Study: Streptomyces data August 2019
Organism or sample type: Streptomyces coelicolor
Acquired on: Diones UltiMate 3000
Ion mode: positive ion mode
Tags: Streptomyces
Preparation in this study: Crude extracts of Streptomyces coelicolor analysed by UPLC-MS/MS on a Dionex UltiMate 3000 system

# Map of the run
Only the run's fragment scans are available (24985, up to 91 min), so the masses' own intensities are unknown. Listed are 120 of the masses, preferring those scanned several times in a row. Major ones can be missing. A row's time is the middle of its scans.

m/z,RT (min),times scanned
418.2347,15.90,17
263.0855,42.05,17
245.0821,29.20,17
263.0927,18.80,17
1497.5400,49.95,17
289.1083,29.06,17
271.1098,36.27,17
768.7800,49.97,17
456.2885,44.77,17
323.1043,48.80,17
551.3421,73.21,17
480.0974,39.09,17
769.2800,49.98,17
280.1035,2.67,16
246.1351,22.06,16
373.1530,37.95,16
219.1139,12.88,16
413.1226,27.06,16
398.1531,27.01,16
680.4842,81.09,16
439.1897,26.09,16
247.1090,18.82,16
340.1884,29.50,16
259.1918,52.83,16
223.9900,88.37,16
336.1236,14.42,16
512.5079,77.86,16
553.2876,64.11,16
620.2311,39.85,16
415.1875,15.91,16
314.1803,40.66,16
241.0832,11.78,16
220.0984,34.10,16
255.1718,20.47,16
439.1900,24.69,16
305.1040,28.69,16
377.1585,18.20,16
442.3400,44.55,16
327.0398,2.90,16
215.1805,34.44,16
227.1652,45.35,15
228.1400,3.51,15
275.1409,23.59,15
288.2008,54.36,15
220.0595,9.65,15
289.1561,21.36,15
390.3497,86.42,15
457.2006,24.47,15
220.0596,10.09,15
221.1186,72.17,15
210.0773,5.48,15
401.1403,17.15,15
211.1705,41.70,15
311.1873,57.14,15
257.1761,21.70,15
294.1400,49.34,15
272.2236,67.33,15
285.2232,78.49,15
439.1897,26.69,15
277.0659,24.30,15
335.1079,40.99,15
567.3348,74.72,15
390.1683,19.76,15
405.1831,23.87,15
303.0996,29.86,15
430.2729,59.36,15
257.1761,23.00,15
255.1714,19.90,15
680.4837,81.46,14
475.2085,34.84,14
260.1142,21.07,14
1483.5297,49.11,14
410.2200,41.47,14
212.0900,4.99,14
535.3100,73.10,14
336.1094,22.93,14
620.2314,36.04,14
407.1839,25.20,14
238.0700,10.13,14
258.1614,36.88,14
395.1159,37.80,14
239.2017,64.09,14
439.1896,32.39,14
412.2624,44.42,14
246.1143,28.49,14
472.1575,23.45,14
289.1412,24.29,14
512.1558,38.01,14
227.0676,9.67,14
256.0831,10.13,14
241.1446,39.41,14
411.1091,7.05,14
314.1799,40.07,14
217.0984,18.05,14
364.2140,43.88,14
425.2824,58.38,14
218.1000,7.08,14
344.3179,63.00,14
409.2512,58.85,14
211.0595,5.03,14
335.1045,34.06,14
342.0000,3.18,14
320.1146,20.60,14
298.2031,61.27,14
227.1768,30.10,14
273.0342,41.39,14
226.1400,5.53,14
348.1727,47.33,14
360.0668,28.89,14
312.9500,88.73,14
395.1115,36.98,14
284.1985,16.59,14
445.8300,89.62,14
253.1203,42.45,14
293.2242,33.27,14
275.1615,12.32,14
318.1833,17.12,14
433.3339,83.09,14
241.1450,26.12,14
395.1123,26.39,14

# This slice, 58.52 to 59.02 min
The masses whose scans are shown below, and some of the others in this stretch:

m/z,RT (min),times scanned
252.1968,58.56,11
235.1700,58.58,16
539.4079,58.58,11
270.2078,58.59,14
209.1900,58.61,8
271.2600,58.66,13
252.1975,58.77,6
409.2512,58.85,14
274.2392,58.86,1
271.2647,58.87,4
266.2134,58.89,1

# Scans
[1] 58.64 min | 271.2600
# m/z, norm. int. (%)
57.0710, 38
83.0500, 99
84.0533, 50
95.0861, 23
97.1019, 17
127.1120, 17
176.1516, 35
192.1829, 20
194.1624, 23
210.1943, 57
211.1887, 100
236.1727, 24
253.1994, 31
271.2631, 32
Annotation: By mass alone: 57.0710 C4H9+. Formula: undetermined. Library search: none.

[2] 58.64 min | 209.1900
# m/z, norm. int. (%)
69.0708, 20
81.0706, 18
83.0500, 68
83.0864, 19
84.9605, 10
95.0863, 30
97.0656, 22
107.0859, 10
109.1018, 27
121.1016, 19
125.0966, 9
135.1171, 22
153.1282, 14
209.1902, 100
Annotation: The ion is C14H25O+. Estimated probability 1.00.
Peak formulas, by exact mass: m/z 209.1902 precursor | m/z 153.1282 C10H17O+ (C4H8 lost) | m/z 135.1171 C10H15+ (C4H10O lost) | m/z 125.0966 C8H13O+ (C6H12 lost) | m/z 121.1016 C9H13+ (C5H12O lost) | m/z 109.1018 C8H13+ (C6H12O lost) | m/z 107.0859 C8H11+ (C6H14O lost) | m/z 97.0656 C6H9O+ (C8H16 lost) | m/z 95.0863 C7H11+ (C7H14O lost) | m/z 83.0864 C6H11+ (C8H14O lost) | m/z 83.0500 C5H7O+ (C9H18 lost) | m/z 81.0706 C6H9+ (C8H16O lost) | m/z 69.0708 C5H9+ (C9H16O lost)

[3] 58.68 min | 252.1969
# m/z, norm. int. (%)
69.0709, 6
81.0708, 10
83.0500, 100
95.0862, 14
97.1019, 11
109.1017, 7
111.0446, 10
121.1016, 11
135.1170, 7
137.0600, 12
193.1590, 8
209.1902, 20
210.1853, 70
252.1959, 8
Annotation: The ion is C15H26NO2+. Estimated probability 0.99.
Peak formulas, by exact mass: m/z 252.1959 precursor | m/z 210.1853 C13H24NO+ (C2H2O lost) | m/z 209.1902 C14H25O+ (HNCO lost) | m/z 193.1590 C13H21O+ (C2H5NO lost) | m/z 137.0600 C8H9O2+ (C7H17N lost) | m/z 135.1170 C10H15+ (C5H11NO2 lost) | m/z 121.1016 C9H13+ (C6H13NO2 lost) | m/z 111.0446 C6H7O2+ (C9H19N lost) | m/z 109.1017 C8H13+ (C7H13NO2 lost) | m/z 97.1019 C7H13+ (C8H13NO2 lost) | m/z 95.0862 C7H11+ (C8H15NO2 lost) | m/z 83.0500 C5H7O+ (C10H19NO lost) | m/z 81.0708 C6H9+ (C9H17NO2 lost) | m/z 69.0709 C5H9+ (C10H17NO2 lost)

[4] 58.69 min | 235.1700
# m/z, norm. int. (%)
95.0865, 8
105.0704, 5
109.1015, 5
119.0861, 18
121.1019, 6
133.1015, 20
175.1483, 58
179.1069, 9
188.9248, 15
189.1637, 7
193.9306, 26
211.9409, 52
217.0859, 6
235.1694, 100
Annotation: The ion is C15H23O2+. Estimated probability 1.00.
Peak formulas, by exact mass: m/z 235.1694 precursor | m/z 189.1637 C14H21+ (CH2O2 lost) | m/z 179.1069 C11H15O2+ (C4H8 lost) | m/z 175.1483 C13H19+ (C2H4O2 lost) | m/z 133.1015 C10H13+ (C5H10O2 lost) | m/z 121.1019 C9H13+ (C6H10O2 lost) | m/z 119.0861 C9H11+ (C6H12O2 lost) | m/z 109.1015 C8H13+ (C7H10O2 lost) | m/z 105.0704 C8H9+ (C7H14O2 lost) | m/z 95.0865 C7H11+ (C8H12O2 lost)

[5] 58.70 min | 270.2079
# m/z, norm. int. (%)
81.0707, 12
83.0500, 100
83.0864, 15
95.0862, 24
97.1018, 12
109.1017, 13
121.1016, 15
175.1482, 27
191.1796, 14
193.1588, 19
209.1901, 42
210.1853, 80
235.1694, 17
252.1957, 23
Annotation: The ion is C15H28NO3+. Estimated probability 1.00.
Peak formulas, by exact mass: m/z 252.1957 C15H26NO2+ (H2O lost) | m/z 235.1694 C15H23O2+ (H2O + NH3 lost) | m/z 210.1853 C13H24NO+ (C2H4O2 lost) | m/z 209.1901 C14H25O+ (CH3NO2 lost) | m/z 193.1588 C13H21O+ (C2H7NO2 lost) | m/z 191.1796 C14H23+ (CH5NO3 lost) | m/z 175.1482 C13H19+ | m/z 121.1016 C9H13+ (C6H15NO3 lost) | m/z 109.1017 C8H13+ (C7H15NO3 lost) | m/z 97.1018 C7H13+ (C8H15NO3 lost) | m/z 95.0862 C7H11+ (C8H17NO3 lost) | m/z 83.0864 C6H11+ (C9H17NO3 lost) | m/z 83.0500 C5H7O+ (C10H21NO2 lost) | m/z 81.0707 C6H9+ (C9H19NO3 lost)

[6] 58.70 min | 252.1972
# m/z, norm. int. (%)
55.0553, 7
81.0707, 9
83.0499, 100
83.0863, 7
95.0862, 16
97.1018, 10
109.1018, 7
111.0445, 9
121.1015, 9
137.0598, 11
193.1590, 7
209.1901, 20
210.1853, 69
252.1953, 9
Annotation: The ion is C15H26NO2+. Estimated probability 0.99.
Peak formulas, by exact mass: m/z 252.1953 precursor | m/z 210.1853 C13H24NO+ (C2H2O lost) | m/z 209.1901 C14H25O+ (HNCO lost) | m/z 193.1590 C13H21O+ (C2H5NO lost) | m/z 137.0598 C8H9O2+ (C7H17N lost) | m/z 121.1015 C9H13+ (C6H13NO2 lost) | m/z 111.0445 C6H7O2+ (C9H19N lost) | m/z 109.1018 C8H13+ (C7H13NO2 lost) | m/z 97.1018 C7H13+ (C8H13NO2 lost) | m/z 95.0862 C7H11+ (C8H15NO2 lost) | m/z 83.0863 C6H11+ (C9H15NO2 lost) | m/z 83.0499 C5H7O+ (C10H19NO lost) | m/z 81.0707 C6H9+ (C9H17NO2 lost) | m/z 55.0553 C4H7+ (C11H19NO2 lost)

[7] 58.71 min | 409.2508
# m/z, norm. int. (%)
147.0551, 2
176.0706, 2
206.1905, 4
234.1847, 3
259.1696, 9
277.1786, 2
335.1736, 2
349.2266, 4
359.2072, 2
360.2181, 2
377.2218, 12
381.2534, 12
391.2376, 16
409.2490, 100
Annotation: The ion is C25H33N2O3+. Estimated probability 0.99.
Peak formulas, by exact mass: m/z 409.2490 precursor | m/z 391.2376 C25H31N2O2+ (H2O lost) | m/z 381.2534 C24H33N2O2+ (CO lost) | m/z 377.2218 C24H29N2O2+ (CH4O lost) | m/z 349.2266 C23H29N2O+ (C2H4O2 lost) | m/z 259.1696 C17H23O2+ (C8H10N2O lost) | m/z 234.1847 C15H24NO+ (C10H9NO2 lost) | m/z 206.1905 C14H24N+ | m/z 176.0706 C10H10NO2+ | m/z 147.0551 C8H7N2O+

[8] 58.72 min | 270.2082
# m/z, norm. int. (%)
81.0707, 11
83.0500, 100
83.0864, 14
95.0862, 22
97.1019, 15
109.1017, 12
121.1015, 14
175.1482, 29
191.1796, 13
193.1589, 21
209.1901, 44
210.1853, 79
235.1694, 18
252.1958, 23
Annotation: The ion is C15H28NO3+. Estimated probability 1.00.
Peak formulas, by exact mass: m/z 252.1958 C15H26NO2+ (H2O lost) | m/z 235.1694 C15H23O2+ (H2O + NH3 lost) | m/z 210.1853 C13H24NO+ (C2H4O2 lost) | m/z 209.1901 C14H25O+ (CH3NO2 lost) | m/z 193.1589 C13H21O+ (C2H7NO2 lost) | m/z 191.1796 C14H23+ (CH5NO3 lost) | m/z 175.1482 C13H19+ | m/z 121.1015 C9H13+ (C6H15NO3 lost) | m/z 109.1017 C8H13+ (C7H15NO3 lost) | m/z 97.1019 C7H13+ (C8H15NO3 lost) | m/z 95.0862 C7H11+ (C8H17NO3 lost) | m/z 83.0864 C6H11+ (C9H17NO3 lost) | m/z 83.0500 C5H7O+ (C10H21NO2 lost) | m/z 81.0707 C6H9+ (C9H19NO3 lost)

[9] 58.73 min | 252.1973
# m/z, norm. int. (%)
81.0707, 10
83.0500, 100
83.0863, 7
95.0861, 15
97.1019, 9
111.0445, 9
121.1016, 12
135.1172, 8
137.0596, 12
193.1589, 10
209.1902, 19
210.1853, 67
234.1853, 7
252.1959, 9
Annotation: The ion is C15H26NO2+. Estimated probability 0.99.
Peak formulas, by exact mass: m/z 252.1959 precursor | m/z 234.1853 C15H24NO+ (H2O lost) | m/z 210.1853 C13H24NO+ (C2H2O lost) | m/z 209.1902 C14H25O+ (HNCO lost) | m/z 193.1589 C13H21O+ (C2H5NO lost) | m/z 137.0596 C8H9O2+ (C7H17N lost) | m/z 135.1172 C10H15+ (C5H11NO2 lost) | m/z 121.1016 C9H13+ (C6H13NO2 lost) | m/z 111.0445 C6H7O2+ (C9H19N lost) | m/z 97.1019 C7H13+ (C8H13NO2 lost) | m/z 95.0861 C7H11+ (C8H15NO2 lost) | m/z 83.0863 C6H11+ (C9H15NO2 lost) | m/z 83.0500 C5H7O+ (C10H19NO lost) | m/z 81.0707 C6H9+ (C9H17NO2 lost)

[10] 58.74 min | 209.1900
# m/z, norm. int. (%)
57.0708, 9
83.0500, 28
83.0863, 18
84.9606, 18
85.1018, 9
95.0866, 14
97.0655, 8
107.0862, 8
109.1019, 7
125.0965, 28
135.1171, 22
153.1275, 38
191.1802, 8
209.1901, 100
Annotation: The ion is C14H25O+. Estimated probability 1.00.
Peak formulas, by exact mass: m/z 209.1901 precursor | m/z 191.1802 C14H23+ (H2O lost) | m/z 153.1275 C10H17O+ (C4H8 lost) | m/z 135.1171 C10H15+ (C4H10O lost) | m/z 125.0965 C8H13O+ (C6H12 lost) | m/z 109.1019 C8H13+ (C6H12O lost) | m/z 107.0862 C8H11+ (C6H14O lost) | m/z 97.0655 C6H9O+ (C8H16 lost) | m/z 95.0866 C7H11+ (C7H14O lost) | m/z 85.1018 C6H13+ (C8H12O lost) | m/z 83.0863 C6H11+ (C8H14O lost) | m/z 83.0500 C5H7O+ (C9H18 lost) | m/z 57.0708 C4H9+ (C10H16O lost)

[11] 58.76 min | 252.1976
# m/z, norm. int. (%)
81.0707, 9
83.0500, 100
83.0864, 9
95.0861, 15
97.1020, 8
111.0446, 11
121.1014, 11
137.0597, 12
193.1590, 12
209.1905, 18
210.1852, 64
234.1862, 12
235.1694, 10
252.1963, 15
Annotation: The ion is C15H26NO2+. Estimated probability 0.99.
Peak formulas, by exact mass: m/z 252.1963 precursor | m/z 235.1694 C15H23O2+ (NH3 lost) | m/z 234.1862 C15H24NO+ (H2O lost) | m/z 210.1852 C13H24NO+ (C2H2O lost) | m/z 209.1905 C14H25O+ (HNCO lost) | m/z 193.1590 C13H21O+ (C2H5NO lost) | m/z 137.0597 C8H9O2+ (C7H17N lost) | m/z 121.1014 C9H13+ (C6H13NO2 lost) | m/z 111.0446 C6H7O2+ (C9H19N lost) | m/z 97.1020 C7H13+ (C8H13NO2 lost) | m/z 95.0861 C7H11+ (C8H15NO2 lost) | m/z 83.0864 C6H11+ (C9H15NO2 lost) | m/z 83.0500 C5H7O+ (C10H19NO lost) | m/z 81.0707 C6H9+ (C9H17NO2 lost)

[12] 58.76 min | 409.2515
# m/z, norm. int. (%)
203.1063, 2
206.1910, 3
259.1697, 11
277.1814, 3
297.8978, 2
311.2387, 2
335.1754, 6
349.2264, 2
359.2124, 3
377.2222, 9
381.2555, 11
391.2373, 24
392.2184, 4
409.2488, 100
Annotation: The ion is C25H33N2O3+. Estimated probability 0.99.
Peak formulas, by exact mass: m/z 409.2488 precursor | m/z 391.2373 C25H31N2O2+ (H2O lost) | m/z 381.2555 C24H33N2O2+ (CO lost) | m/z 377.2222 C24H29N2O2+ (CH4O lost) | m/z 359.2124 C24H27N2O+ | m/z 349.2264 C23H29N2O+ (C2H4O2 lost) | m/z 335.1754 C21H23N2O2+ (C4H10O lost) | m/z 311.2387 C22H31O+ (C3H2N2O2 lost) | m/z 277.1814 C17H25O3+ (C8H8N2 lost) | m/z 259.1697 C17H23O2+ (C8H10N2O lost) | m/z 206.1910 C14H24N+ | m/z 203.1063 C13H15O2+

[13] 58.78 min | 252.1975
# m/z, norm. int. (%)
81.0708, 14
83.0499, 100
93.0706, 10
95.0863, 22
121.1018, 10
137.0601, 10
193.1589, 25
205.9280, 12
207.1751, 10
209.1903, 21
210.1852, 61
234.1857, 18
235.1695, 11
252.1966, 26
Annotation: The ion is C15H26NO2+. Estimated probability 0.99.
Peak formulas, by exact mass: m/z 252.1966 precursor | m/z 235.1695 C15H23O2+ (NH3 lost) | m/z 234.1857 C15H24NO+ (H2O lost) | m/z 210.1852 C13H24NO+ (C2H2O lost) | m/z 209.1903 C14H25O+ (HNCO lost) | m/z 207.1751 C14H23O+ (CH3NO lost) | m/z 193.1589 C13H21O+ (C2H5NO lost) | m/z 137.0601 C8H9O2+ (C7H17N lost) | m/z 121.1018 C9H13+ (C6H13NO2 lost) | m/z 95.0863 C7H11+ (C8H15NO2 lost) | m/z 93.0706 C7H9+ (C8H17NO2 lost) | m/z 83.0499 C5H7O+ (C10H19NO lost) | m/z 81.0708 C6H9+ (C9H17NO2 lost)

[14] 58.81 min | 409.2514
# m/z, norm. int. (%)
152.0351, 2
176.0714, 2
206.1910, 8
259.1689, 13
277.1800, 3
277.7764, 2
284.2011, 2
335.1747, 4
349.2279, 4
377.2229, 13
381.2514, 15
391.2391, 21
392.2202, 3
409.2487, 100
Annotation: The ion is C25H33N2O3+. Estimated probability 0.99.
Peak formulas, by exact mass: m/z 409.2487 precursor | m/z 391.2391 C25H31N2O2+ (H2O lost) | m/z 377.2229 C24H29N2O2+ (CH4O lost) | m/z 349.2279 C23H29N2O+ (C2H4O2 lost) | m/z 335.1747 C21H23N2O2+ (C4H10O lost) | m/z 284.2011 C19H26NO+ (C6H7NO2 lost) | m/z 277.1800 C17H25O3+ (C8H8N2 lost) | m/z 259.1689 C17H23O2+ (C8H10N2O lost) | m/z 206.1910 C14H24N+ | m/z 176.0714 C10H10NO2+ | m/z 152.0351 C7H6NO3+

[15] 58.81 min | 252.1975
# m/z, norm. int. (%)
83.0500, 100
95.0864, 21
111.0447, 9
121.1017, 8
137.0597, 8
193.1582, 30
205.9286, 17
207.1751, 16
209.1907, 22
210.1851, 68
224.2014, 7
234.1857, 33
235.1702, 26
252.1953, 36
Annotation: The ion is C15H26NO2+. Estimated probability 0.99.
Peak formulas, by exact mass: m/z 252.1953 precursor | m/z 235.1702 C15H23O2+ (NH3 lost) | m/z 234.1857 C15H24NO+ (H2O lost) | m/z 224.2014 C14H26NO+ (CO lost) | m/z 210.1851 C13H24NO+ (C2H2O lost) | m/z 209.1907 C14H25O+ (HNCO lost) | m/z 207.1751 C14H23O+ (CH3NO lost) | m/z 193.1582 C13H21O+ (C2H5NO lost) | m/z 137.0597 C8H9O2+ (C7H17N lost) | m/z 121.1017 C9H13+ (C6H13NO2 lost) | m/z 111.0447 C6H7O2+ (C9H19N lost) | m/z 95.0864 C7H11+ (C8H15NO2 lost) | m/z 83.0500 C5H7O+ (C10H19NO lost)

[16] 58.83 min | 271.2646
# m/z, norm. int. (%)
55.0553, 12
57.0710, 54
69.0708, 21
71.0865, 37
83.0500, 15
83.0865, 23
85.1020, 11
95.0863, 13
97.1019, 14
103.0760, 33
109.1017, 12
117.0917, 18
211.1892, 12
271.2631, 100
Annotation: C17H35O2+; most likely C17H34O2 as [M+H]+. No structure assigned. Estimated probability 0.96. Likely class: Fatty Acyls.
Candidates for C17H34O2 [M+H]+, with the chance of each: Methyl hexadecanoate, CCCCCCCCCCCCCCCC(=O)OC, p=37% | not listed, p=63%
Peak formulas, by exact mass: m/z 271.2631 precursor | m/z 117.0917 C6H13O2+ (C11H22 lost) | m/z 109.1017 C8H13+ | m/z 103.0760 C5H11O2+ (C12H24 lost) | m/z 97.1019 C7H13+ (C10H22O2 lost) | m/z 95.0863 C7H11+ | m/z 85.1020 C6H13+ (C11H22O2 lost) | m/z 83.0865 C6H11+ (C11H24O2 lost) | m/z 83.0500 C5H7O+ | m/z 71.0865 C5H11+ | m/z 69.0708 C5H9+ | m/z 57.0710 C4H9+ | m/z 55.0553 C4H7+

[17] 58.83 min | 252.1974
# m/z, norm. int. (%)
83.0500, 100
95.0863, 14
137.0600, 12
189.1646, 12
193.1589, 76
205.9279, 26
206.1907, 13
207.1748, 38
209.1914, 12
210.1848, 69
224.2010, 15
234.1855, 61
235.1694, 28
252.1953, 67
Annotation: The ion is C15H26NO2+. Estimated probability 0.99.
Peak formulas, by exact mass: m/z 252.1953 precursor | m/z 235.1694 C15H23O2+ (NH3 lost) | m/z 234.1855 C15H24NO+ (H2O lost) | m/z 224.2010 C14H26NO+ (CO lost) | m/z 210.1848 C13H24NO+ (C2H2O lost) | m/z 209.1914 C14H25O+ (HNCO lost) | m/z 207.1748 C14H23O+ (CH3NO lost) | m/z 206.1907 C14H24N+ (CH2O2 lost) | m/z 193.1589 C13H21O+ (C2H5NO lost) | m/z 189.1646 C14H21+ (CH5NO2 lost) | m/z 137.0600 C8H9O2+ (C7H17N lost) | m/z 95.0863 C7H11+ (C8H15NO2 lost) | m/z 83.0500 C5H7O+ (C10H19NO lost)

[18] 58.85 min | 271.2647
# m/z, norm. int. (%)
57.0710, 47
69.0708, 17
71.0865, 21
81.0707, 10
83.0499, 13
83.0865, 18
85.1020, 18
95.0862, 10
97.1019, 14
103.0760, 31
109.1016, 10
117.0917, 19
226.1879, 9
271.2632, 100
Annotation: C17H35O2+; most likely C17H34O2 as [M+H]+. No structure assigned. Estimated probability 0.97. Likely class: Fatty Acyls.
Candidates for C17H34O2 [M+H]+, with the chance of each: Methyl hexadecanoate, CCCCCCCCCCCCCCCC(=O)OC, p=37% | not listed, p=63%
Peak formulas, by exact mass: m/z 271.2632 precursor | m/z 117.0917 C6H13O2+ (C11H22 lost) | m/z 109.1016 C8H13+ | m/z 103.0760 C5H11O2+ (C12H24 lost) | m/z 97.1019 C7H13+ (C10H22O2 lost) | m/z 95.0862 C7H11+ | m/z 85.1020 C6H13+ (C11H22O2 lost) | m/z 83.0865 C6H11+ (C11H24O2 lost) | m/z 83.0499 C5H7O+ | m/z 81.0707 C6H9+ | m/z 71.0865 C5H11+ | m/z 69.0708 C5H9+ | m/z 57.0710 C4H9+

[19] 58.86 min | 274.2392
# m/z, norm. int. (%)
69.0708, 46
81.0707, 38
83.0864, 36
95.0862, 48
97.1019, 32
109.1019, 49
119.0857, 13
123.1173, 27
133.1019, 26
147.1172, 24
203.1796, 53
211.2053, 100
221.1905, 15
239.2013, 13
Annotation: C15H32NO3+; most likely C15H28O3 as [M+NH4]+. No structure assigned. Estimated probability 0.87.
Peak formulas, by exact mass: m/z 239.2013 C15H27O2+ (H2O + NH3 lost) | m/z 221.1905 C15H25O+ (2 H2O + NH3 lost) | m/z 211.2053 C14H27O+ (CH5NO2 lost) | m/z 203.1796 C15H23+ | m/z 147.1172 C11H15+ | m/z 133.1019 C10H13+ | m/z 123.1173 C9H15+ | m/z 119.0857 C9H11+ | m/z 109.1019 C8H13+ | m/z 97.1019 C7H13+ (C8H19NO3 lost) | m/z 95.0862 C7H11+ | m/z 83.0864 C6H11+ (C9H21NO3 lost) | m/z 81.0707 C6H9+ | m/z 69.0708 C5H9+

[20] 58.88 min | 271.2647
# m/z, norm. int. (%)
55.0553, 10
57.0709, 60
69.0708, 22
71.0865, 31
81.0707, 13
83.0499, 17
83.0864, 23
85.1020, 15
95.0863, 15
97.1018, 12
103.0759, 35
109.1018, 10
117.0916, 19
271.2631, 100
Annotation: C17H35O2+; most likely C17H34O2 as [M+H]+. No structure assigned. Estimated probability 0.96. Likely class: Fatty Acyls.
Candidates for C17H34O2 [M+H]+, with the chance of each: Methyl hexadecanoate, CCCCCCCCCCCCCCCC(=O)OC, p=37% | not listed, p=63%
Peak formulas, by exact mass: m/z 271.2631 precursor | m/z 117.0916 C6H13O2+ (C11H22 lost) | m/z 109.1018 C8H13+ | m/z 103.0759 C5H11O2+ (C12H24 lost) | m/z 97.1018 C7H13+ (C10H22O2 lost) | m/z 95.0863 C7H11+ | m/z 85.1020 C6H13+ (C11H22O2 lost) | m/z 83.0864 C6H11+ (C11H24O2 lost) | m/z 83.0499 C5H7O+ | m/z 81.0707 C6H9+ | m/z 71.0865 C5H11+ | m/z 69.0708 C5H9+ | m/z 57.0709 C4H9+ | m/z 55.0553 C4H7+

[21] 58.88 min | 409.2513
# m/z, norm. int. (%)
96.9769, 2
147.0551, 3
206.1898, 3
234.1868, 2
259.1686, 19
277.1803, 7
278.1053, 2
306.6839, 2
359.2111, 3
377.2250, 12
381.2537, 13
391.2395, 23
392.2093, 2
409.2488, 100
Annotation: The ion is C25H33N2O3+. Estimated probability 0.99.
Peak formulas, by exact mass: m/z 409.2488 precursor | m/z 391.2395 C25H31N2O2+ (H2O lost) | m/z 381.2537 C24H33N2O2+ (CO lost) | m/z 377.2250 C24H29N2O2+ (CH4O lost) | m/z 359.2111 C24H27N2O+ | m/z 277.1803 C17H25O3+ (C8H8N2 lost) | m/z 259.1686 C17H23O2+ (C8H10N2O lost) | m/z 234.1868 C15H24NO+ (C10H9NO2 lost) | m/z 206.1898 C14H24N+ | m/z 147.0551 C8H7N2O+

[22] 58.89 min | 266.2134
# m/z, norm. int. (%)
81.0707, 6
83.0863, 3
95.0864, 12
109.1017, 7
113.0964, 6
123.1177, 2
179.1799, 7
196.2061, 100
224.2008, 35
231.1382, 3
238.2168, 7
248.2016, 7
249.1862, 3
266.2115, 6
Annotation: The ion is C16H28NO2+. Estimated probability 0.93.
Peak formulas, by exact mass: m/z 266.2115 precursor | m/z 248.2016 C16H26NO+ (H2O lost) | m/z 238.2168 C15H28NO+ (CO lost) | m/z 224.2008 C14H26NO+ (C2H2O lost) | m/z 196.2061 C13H26N+ (C3H2O2 lost) | m/z 179.1799 C13H23+ (C3H5NO2 lost) | m/z 113.0964 C7H13O+ (C9H15NO lost) | m/z 109.1017 C8H13+ (C8H15NO2 lost) | m/z 95.0864 C7H11+ (C9H17NO2 lost) | m/z 81.0707 C6H9+ (C10H19NO2 lost)

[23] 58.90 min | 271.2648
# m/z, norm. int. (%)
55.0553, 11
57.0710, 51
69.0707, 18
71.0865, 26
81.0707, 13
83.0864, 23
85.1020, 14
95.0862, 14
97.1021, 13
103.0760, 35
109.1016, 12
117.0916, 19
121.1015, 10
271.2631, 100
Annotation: C17H35O2+; most likely C17H34O2 as [M+H]+. No structure assigned. Estimated probability 0.98. Likely class: Fatty Acyls.
Candidates for C17H34O2 [M+H]+, with the chance of each: Methyl hexadecanoate, CCCCCCCCCCCCCCCC(=O)OC, p=38% | not listed, p=62%
Peak formulas, by exact mass: m/z 271.2631 precursor | m/z 121.1015 C9H13+ | m/z 117.0916 C6H13O2+ (C11H22 lost) | m/z 109.1016 C8H13+ | m/z 103.0760 C5H11O2+ (C12H24 lost) | m/z 97.1021 C7H13+ (C10H22O2 lost) | m/z 95.0862 C7H11+ | m/z 85.1020 C6H13+ (C11H22O2 lost) | m/z 83.0864 C6H11+ (C11H24O2 lost) | m/z 81.0707 C6H9+ | m/z 71.0865 C5H11+ | m/z 69.0707 C5H9+ | m/z 57.0710 C4H9+ | m/z 55.0553 C4H7+

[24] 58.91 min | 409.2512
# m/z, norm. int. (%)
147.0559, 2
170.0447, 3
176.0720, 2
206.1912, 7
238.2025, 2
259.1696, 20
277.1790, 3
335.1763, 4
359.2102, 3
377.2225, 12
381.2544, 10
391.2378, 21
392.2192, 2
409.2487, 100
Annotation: The ion is C25H33N2O3+. Estimated probability 0.99.
Peak formulas, by exact mass: m/z 409.2487 precursor | m/z 391.2378 C25H31N2O2+ (H2O lost) | m/z 381.2544 C24H33N2O2+ (CO lost) | m/z 377.2225 C24H29N2O2+ (CH4O lost) | m/z 335.1763 C21H23N2O2+ (C4H10O lost) | m/z 277.1790 C17H25O3+ (C8H8N2 lost) | m/z 259.1696 C17H23O2+ (C8H10N2O lost) | m/z 206.1912 C14H24N+ | m/z 176.0720 C10H10NO2+ | m/z 147.0559 C8H7N2O+

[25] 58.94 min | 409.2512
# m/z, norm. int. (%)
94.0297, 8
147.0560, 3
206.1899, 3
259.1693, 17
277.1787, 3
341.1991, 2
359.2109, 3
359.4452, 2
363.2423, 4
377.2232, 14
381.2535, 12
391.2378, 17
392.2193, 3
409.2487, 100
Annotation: The ion is C25H33N2O3+. Estimated probability 0.99.
Peak formulas, by exact mass: m/z 409.2487 precursor | m/z 391.2378 C25H31N2O2+ (H2O lost) | m/z 381.2535 C24H33N2O2+ (CO lost) | m/z 377.2232 C24H29N2O2+ (CH4O lost) | m/z 363.2423 C24H31N2O+ (CH2O2 lost) | m/z 359.2109 C24H27N2O+ | m/z 341.1991 C21H27NO3+• | m/z 259.1693 C17H23O2+ (C8H10N2O lost) | m/z 206.1899 C14H24N+ | m/z 147.0560 C8H7N2O+ | m/z 94.0297 C5H4NO+

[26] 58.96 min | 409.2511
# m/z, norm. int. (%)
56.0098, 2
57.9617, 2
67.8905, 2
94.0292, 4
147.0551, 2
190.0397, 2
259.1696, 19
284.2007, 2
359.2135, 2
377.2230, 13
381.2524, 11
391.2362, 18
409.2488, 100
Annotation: The ion is C25H33N2O3+. Estimated probability 0.99.
Peak formulas, by exact mass: m/z 409.2488 precursor | m/z 377.2230 C24H29N2O2+ (CH4O lost) | m/z 359.2135 C24H27N2O+ | m/z 284.2007 C19H26NO+ (C6H7NO2 lost) | m/z 259.1696 C17H23O2+ (C8H10N2O lost) | m/z 147.0551 C8H7N2O+ | m/z 94.0292 C5H4NO+

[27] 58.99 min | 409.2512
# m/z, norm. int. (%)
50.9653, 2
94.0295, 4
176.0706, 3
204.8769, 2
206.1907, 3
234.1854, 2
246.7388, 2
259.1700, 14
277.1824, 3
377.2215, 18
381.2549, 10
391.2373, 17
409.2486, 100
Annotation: The ion is C25H33N2O3+. Estimated probability 0.99.
Peak formulas, by exact mass: m/z 409.2486 precursor | m/z 391.2373 C25H31N2O2+ (H2O lost) | m/z 381.2549 C24H33N2O2+ (CO lost) | m/z 377.2215 C24H29N2O2+ (CH4O lost) | m/z 277.1824 C20H23N+• | m/z 259.1700 C17H23O2+ (C8H10N2O lost) | m/z 234.1854 C15H24NO+ (C10H9NO2 lost) | m/z 206.1907 C14H24N+ | m/z 176.0706 C10H10NO2+ | m/z 94.0295 C5H4NO+

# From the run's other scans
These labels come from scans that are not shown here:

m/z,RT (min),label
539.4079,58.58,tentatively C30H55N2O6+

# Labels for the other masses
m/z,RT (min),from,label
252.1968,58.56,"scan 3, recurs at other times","C15H26NO2+ (perhaps background, or a peak's tail)"
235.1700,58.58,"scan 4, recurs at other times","C15H23O2+ (perhaps background, or a peak's tail)"
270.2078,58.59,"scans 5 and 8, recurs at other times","C15H28NO3+ (perhaps background, or a peak's tail)"
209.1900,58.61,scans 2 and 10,C14H25O+
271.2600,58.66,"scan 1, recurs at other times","unknown (perhaps background, or a peak's tail)"
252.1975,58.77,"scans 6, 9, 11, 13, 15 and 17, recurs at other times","C15H26NO2+ (perhaps background, or a peak's tail)"
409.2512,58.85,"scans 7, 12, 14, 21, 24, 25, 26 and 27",C25H33N2O3+
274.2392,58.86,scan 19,probably C15H28O3 [M+NH4]+
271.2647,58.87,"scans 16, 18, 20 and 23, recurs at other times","probably C17H34O2 [M+H]+ (perhaps background, or a peak's tail)"
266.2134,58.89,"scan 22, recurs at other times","C16H28NO2+ (perhaps background, or a peak's tail)"